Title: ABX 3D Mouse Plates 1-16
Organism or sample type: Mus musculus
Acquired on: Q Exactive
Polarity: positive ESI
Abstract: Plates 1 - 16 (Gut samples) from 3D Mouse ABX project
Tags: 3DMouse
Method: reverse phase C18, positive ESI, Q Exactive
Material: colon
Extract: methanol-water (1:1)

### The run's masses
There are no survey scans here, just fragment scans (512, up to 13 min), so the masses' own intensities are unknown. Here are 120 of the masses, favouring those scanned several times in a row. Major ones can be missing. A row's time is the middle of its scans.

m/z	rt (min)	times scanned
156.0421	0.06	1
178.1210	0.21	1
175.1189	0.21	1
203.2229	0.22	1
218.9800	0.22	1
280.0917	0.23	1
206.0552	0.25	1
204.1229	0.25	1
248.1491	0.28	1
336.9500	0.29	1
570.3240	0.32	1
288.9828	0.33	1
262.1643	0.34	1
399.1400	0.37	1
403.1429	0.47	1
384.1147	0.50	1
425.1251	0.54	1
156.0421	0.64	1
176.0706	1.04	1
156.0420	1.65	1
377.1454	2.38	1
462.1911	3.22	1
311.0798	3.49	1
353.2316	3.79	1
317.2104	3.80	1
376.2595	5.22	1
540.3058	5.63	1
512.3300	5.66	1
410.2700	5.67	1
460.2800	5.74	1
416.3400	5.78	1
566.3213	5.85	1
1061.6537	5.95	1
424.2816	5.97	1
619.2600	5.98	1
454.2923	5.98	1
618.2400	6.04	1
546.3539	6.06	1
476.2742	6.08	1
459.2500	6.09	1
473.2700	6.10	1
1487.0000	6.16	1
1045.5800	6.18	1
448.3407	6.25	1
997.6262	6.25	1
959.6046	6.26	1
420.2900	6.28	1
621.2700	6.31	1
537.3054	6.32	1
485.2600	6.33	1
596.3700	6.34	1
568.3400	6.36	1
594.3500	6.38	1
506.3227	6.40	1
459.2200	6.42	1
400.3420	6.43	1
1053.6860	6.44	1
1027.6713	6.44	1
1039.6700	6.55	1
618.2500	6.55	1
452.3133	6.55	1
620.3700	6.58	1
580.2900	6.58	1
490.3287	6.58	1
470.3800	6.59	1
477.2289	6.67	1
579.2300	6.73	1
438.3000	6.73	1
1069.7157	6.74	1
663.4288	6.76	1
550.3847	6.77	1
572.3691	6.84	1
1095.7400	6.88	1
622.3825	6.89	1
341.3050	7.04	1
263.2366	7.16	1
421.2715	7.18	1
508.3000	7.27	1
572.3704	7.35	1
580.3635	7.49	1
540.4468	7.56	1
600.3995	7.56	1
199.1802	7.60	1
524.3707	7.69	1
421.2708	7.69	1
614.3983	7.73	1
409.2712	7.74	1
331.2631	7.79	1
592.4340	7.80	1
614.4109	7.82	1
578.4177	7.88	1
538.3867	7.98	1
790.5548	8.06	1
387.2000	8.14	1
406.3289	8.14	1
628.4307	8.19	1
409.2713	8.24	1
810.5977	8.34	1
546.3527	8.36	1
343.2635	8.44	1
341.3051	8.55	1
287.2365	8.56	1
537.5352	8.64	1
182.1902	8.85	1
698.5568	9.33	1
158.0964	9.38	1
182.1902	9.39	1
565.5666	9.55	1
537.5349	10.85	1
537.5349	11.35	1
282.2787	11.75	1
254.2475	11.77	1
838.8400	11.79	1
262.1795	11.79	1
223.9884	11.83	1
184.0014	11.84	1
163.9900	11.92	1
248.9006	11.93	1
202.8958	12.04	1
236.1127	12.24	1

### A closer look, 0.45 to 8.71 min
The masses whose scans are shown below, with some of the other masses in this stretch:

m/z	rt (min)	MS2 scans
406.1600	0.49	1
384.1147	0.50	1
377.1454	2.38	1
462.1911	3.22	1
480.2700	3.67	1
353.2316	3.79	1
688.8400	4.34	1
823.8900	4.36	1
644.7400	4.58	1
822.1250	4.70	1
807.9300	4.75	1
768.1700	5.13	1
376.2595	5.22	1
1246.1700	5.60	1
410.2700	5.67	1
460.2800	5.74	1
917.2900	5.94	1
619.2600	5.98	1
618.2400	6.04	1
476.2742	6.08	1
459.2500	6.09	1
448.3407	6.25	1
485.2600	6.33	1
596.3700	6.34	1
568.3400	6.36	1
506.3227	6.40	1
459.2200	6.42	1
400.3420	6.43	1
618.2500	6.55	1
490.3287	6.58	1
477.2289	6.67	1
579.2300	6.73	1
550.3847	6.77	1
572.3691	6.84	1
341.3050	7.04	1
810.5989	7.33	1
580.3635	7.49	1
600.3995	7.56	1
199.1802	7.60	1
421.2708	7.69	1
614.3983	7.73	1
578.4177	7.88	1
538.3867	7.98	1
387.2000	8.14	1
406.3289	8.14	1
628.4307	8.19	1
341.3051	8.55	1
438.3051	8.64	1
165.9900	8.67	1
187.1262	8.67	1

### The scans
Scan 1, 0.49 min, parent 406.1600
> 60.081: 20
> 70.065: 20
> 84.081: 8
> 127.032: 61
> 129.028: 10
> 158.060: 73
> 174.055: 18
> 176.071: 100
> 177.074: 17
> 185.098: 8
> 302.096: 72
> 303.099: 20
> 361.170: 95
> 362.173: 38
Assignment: Ion formula probably C15H30NNaO8P+. This scan alone may not settle the call.

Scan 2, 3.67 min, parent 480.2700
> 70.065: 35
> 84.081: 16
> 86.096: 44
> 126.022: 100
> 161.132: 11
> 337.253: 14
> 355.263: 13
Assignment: Fragments with one fitting formula: 161.132 C12H17+, 86.096 C5H12N+, 84.081 C5H10N+, 70.065 C4H8N+. Formula: undetermined. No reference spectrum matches.

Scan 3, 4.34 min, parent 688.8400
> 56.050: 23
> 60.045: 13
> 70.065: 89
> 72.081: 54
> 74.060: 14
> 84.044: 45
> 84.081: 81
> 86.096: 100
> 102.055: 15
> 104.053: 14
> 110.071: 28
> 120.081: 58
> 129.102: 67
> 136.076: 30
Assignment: Fragments with one fitting formula: 136.076 C8H10NO+, 129.102 C6H13N2O+, 120.081 C8H10N+, 110.071 C5H8N3+, 102.055 C4H8NO2+, 86.096 C5H12N+, 84.081 C5H10N+, 84.044 C4H6NO+, 74.060 C3H8NO+, 72.081 C4H10N+, 70.065 C4H8N+, 60.045 C2H6NO+, 56.050 C3H6N+. Formula: undetermined. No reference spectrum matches.

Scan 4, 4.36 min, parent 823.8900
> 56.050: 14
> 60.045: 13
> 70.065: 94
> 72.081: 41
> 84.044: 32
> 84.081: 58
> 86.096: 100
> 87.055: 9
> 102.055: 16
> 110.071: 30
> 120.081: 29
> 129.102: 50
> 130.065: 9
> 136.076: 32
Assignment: Fragments with one fitting formula: 136.076 C8H10NO+, 130.065 C9H8N+, 129.102 C6H13N2O+, 120.081 C8H10N+, 110.071 C5H8N3+, 102.055 C4H8NO2+, 87.055 C3H7N2O+, 86.096 C5H12N+, 84.081 C5H10N+, 84.044 C4H6NO+, 72.081 C4H10N+, 70.065 C4H8N+, 60.045 C2H6NO+, 56.050 C3H6N+. Formula: undetermined. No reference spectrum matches.

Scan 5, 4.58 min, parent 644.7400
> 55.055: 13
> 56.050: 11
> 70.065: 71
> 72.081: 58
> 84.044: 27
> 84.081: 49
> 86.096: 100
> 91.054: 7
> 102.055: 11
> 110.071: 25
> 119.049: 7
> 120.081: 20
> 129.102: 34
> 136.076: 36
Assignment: Fragments with one fitting formula: 136.076 C8H10NO+, 129.102 C6H13N2O+, 120.081 C8H10N+, 110.071 C5H8N3+, 102.055 C4H8NO2+, 91.054 C7H7+, 86.096 C5H12N+, 84.081 C5H10N+, 84.044 C4H6NO+, 72.081 C4H10N+, 70.065 C4H8N+, 56.050 C3H6N+, 55.055 C4H7+. Formula: undetermined. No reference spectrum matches.

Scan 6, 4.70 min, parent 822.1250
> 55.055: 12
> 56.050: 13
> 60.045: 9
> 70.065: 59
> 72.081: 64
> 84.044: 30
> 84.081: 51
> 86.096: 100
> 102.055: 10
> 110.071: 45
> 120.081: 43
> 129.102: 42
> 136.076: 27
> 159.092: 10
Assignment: Fragments with one fitting formula: 159.092 C10H11N2+, 136.076 C8H10NO+, 129.102 C6H13N2O+, 120.081 C8H10N+, 110.071 C5H8N3+, 102.055 C4H8NO2+, 86.096 C5H12N+, 84.081 C5H10N+, 84.044 C4H6NO+, 72.081 C4H10N+, 70.065 C4H8N+, 60.045 C2H6NO+, 56.050 C3H6N+, 55.055 C4H7+. Formula: undetermined. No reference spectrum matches.

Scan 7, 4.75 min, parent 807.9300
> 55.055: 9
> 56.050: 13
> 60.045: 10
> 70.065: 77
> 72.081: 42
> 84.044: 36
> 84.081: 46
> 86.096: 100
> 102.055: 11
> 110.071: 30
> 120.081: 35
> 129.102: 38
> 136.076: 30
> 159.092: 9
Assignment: Fragments with one fitting formula: 159.092 C10H11N2+, 136.076 C8H10NO+, 129.102 C6H13N2O+, 120.081 C8H10N+, 110.071 C5H8N3+, 102.055 C4H8NO2+, 86.096 C5H12N+, 84.081 C5H10N+, 84.044 C4H6NO+, 72.081 C4H10N+, 70.065 C4H8N+, 60.045 C2H6NO+, 56.050 C3H6N+. Formula: undetermined. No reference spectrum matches.

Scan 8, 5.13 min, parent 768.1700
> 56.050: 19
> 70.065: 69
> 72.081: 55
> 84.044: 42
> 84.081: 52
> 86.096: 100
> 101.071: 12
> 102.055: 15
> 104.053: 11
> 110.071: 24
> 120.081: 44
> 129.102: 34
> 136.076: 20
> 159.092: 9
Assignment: Fragments with one fitting formula: 159.092 C10H11N2+, 136.076 C8H10NO+, 129.102 C6H13N2O+, 120.081 C8H10N+, 110.071 C5H8N3+, 102.055 C4H8NO2+, 101.071 C4H9N2O+, 86.096 C5H12N+, 84.081 C5H10N+, 84.044 C4H6NO+, 72.081 C4H10N+, 70.065 C4H8N+. Formula: undetermined. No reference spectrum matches.

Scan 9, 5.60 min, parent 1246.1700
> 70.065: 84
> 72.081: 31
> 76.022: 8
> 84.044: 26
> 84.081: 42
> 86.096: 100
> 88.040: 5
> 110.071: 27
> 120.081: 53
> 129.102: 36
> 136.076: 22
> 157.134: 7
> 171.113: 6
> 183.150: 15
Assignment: Fragments with one fitting formula: 171.113 C8H15N2O2+, 157.134 C8H17N2O+, 129.102 C6H13N2O+, 120.081 C8H10N+, 110.071 C5H8N3+, 88.040 C3H6NO2+, 86.096 C5H12N+, 84.081 C5H10N+, 84.044 C4H6NO+, 72.081 C4H10N+, 70.065 C4H8N+. Formula: undetermined. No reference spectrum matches.

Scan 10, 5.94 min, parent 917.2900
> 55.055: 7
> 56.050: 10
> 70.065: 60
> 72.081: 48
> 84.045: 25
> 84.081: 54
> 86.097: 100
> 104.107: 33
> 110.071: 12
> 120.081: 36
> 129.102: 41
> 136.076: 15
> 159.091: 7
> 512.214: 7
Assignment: Fragments with one fitting formula: 159.091 C10H11N2+, 136.076 C8H10NO+, 129.102 C6H13N2O+, 120.081 C8H10N+, 110.071 C5H8N3+, 104.107 C5H14NO+, 86.097 C5H12N+, 84.081 C5H10N+, 84.045 C4H6NO+, 72.081 C4H10N+, 70.065 C4H8N+, 56.050 C3H6N+. Formula: undetermined. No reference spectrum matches.

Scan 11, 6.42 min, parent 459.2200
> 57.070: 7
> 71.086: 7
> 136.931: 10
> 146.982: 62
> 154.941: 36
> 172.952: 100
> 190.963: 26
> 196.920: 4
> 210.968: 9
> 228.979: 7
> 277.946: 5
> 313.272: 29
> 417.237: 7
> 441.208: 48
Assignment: Precursor loses H2O to 441.208. Fragments with one fitting formula: 71.086 C5H11+, 57.070 C4H9+. Formula: undetermined. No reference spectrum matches.

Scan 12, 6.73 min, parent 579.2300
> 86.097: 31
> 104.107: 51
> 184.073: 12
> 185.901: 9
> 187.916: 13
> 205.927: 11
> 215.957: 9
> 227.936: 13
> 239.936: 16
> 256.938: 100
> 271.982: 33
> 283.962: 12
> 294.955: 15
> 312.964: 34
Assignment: Fragments with one fitting formula: 104.107 C5H14NO+, 86.097 C5H12N+. Formula: undetermined. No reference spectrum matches.

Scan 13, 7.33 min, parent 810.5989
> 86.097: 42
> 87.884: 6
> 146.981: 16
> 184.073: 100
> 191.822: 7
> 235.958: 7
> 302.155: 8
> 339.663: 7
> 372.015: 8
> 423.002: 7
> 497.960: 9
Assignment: Likely the lipid PC 38:4 (C46H84NO8P, [M+H]+). This scan alone may not settle the call. (p = 0.89).
Fragment ions: m/z 86.097 C5H12N+ | m/z 184.073 C5H15NO4P+

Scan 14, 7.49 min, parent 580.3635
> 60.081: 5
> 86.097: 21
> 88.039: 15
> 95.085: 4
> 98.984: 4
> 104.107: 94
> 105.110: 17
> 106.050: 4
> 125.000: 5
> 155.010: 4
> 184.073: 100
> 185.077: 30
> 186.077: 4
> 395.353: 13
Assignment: A weak lead: LPS 22:1, C28H54NO9P, [M+H]+. (p = 0.59).
Fragment ions: m/z 60.081 C3H10N+ | m/z 86.097 C5H12N+ | m/z 88.039 C3H6NO2+ | m/z 95.085 C7H11+ | m/z 98.984 H4O4P+ | m/z 104.107 C5H14NO+ | m/z 106.050 C3H8NO3+ | m/z 125.000 C2H6O4P+ | m/z 155.010 C3H8O5P+ | m/z 184.073 C5H15NO4P+ | m/z 395.353 C25H47O3+

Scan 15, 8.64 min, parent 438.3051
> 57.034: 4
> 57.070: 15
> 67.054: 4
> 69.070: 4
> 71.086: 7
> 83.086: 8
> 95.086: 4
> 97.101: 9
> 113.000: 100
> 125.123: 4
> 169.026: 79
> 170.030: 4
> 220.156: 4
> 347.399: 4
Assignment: Ion formula probably C22H46O6P+. The selected precursor is its M+1 isotope peak. (p = 0.55)

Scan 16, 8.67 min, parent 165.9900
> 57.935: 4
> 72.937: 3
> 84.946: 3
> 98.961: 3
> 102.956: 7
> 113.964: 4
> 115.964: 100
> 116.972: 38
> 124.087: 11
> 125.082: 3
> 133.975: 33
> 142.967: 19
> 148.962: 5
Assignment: Reads as inorganic or metal-containing ion. (p = 0.80)

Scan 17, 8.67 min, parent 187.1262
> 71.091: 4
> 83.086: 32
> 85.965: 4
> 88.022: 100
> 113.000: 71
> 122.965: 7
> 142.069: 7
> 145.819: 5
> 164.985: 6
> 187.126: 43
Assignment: Likely formula C9H18N2S ([M+H]+, ion C9H19N2S+). This scan alone may not settle the call. (p = 0.84).
Candidates for C9H18N2S [M+H]+, with the chance of each: 0.07 CSCC(N)=NC1CCCCC1 (in silico) | 0.06 3-cyclohexyl-1,1-dimethylthiourea, CN(C)C(=S)NC1CCCCC1 | 0.05 3-butyl-2,3,6,7-tetrahydro-1,4-thiazepin-5-amine, CCCCC1CSCCC(N)=N1 | 0.82 not listed
Fragment ions: m/z 83.086 C6H11+ | m/z 88.022 C3H6NS+ loss of C6H13N | m/z 142.069 C7H12NS+ loss of C2H7N | m/z 187.126 precursor

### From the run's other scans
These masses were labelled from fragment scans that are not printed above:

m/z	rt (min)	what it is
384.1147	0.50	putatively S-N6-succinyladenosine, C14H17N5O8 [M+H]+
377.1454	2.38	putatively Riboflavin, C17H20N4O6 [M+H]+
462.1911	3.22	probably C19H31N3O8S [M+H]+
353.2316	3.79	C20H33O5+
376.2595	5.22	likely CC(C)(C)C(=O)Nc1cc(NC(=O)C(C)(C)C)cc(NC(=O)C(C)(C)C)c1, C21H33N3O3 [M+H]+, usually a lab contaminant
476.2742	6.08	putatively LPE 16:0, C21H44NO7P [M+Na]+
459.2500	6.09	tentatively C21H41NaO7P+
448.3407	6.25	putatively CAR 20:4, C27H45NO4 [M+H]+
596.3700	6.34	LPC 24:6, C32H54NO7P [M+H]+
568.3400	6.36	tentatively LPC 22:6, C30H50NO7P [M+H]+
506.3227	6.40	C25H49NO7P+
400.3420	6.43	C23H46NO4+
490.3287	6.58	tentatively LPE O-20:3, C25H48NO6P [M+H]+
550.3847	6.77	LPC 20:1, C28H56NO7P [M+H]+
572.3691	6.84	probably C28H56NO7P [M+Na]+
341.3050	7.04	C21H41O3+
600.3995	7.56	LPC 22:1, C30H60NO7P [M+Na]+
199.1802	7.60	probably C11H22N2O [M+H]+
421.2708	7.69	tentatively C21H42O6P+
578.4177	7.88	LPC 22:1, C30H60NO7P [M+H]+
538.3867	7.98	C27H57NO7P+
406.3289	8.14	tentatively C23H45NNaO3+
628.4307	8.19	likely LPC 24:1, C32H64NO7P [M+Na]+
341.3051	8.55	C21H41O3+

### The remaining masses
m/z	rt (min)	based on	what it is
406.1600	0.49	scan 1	tentatively C15H30NNaO8P+
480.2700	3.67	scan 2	unknown
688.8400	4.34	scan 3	unknown
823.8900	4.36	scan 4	unknown
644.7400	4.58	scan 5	unknown
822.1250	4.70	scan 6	unknown
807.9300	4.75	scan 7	unknown
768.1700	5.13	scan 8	unknown
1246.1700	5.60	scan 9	unknown
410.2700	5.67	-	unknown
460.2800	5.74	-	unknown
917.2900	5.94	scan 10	unknown
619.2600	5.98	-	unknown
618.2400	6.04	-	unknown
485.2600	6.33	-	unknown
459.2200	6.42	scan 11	unknown
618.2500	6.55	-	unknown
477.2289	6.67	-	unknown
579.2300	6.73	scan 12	unknown
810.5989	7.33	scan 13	likely PC 38:4, C46H84NO8P [M+H]+
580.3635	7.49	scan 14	tentatively LPS 22:1, C28H54NO9P [M+H]+
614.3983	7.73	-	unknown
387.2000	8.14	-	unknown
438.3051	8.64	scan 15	perhaps an isotope peak of C22H46O6P+
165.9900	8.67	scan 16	probably an inorganic or metal-containing ion
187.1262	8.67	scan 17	probably C9H18N2S [M+H]+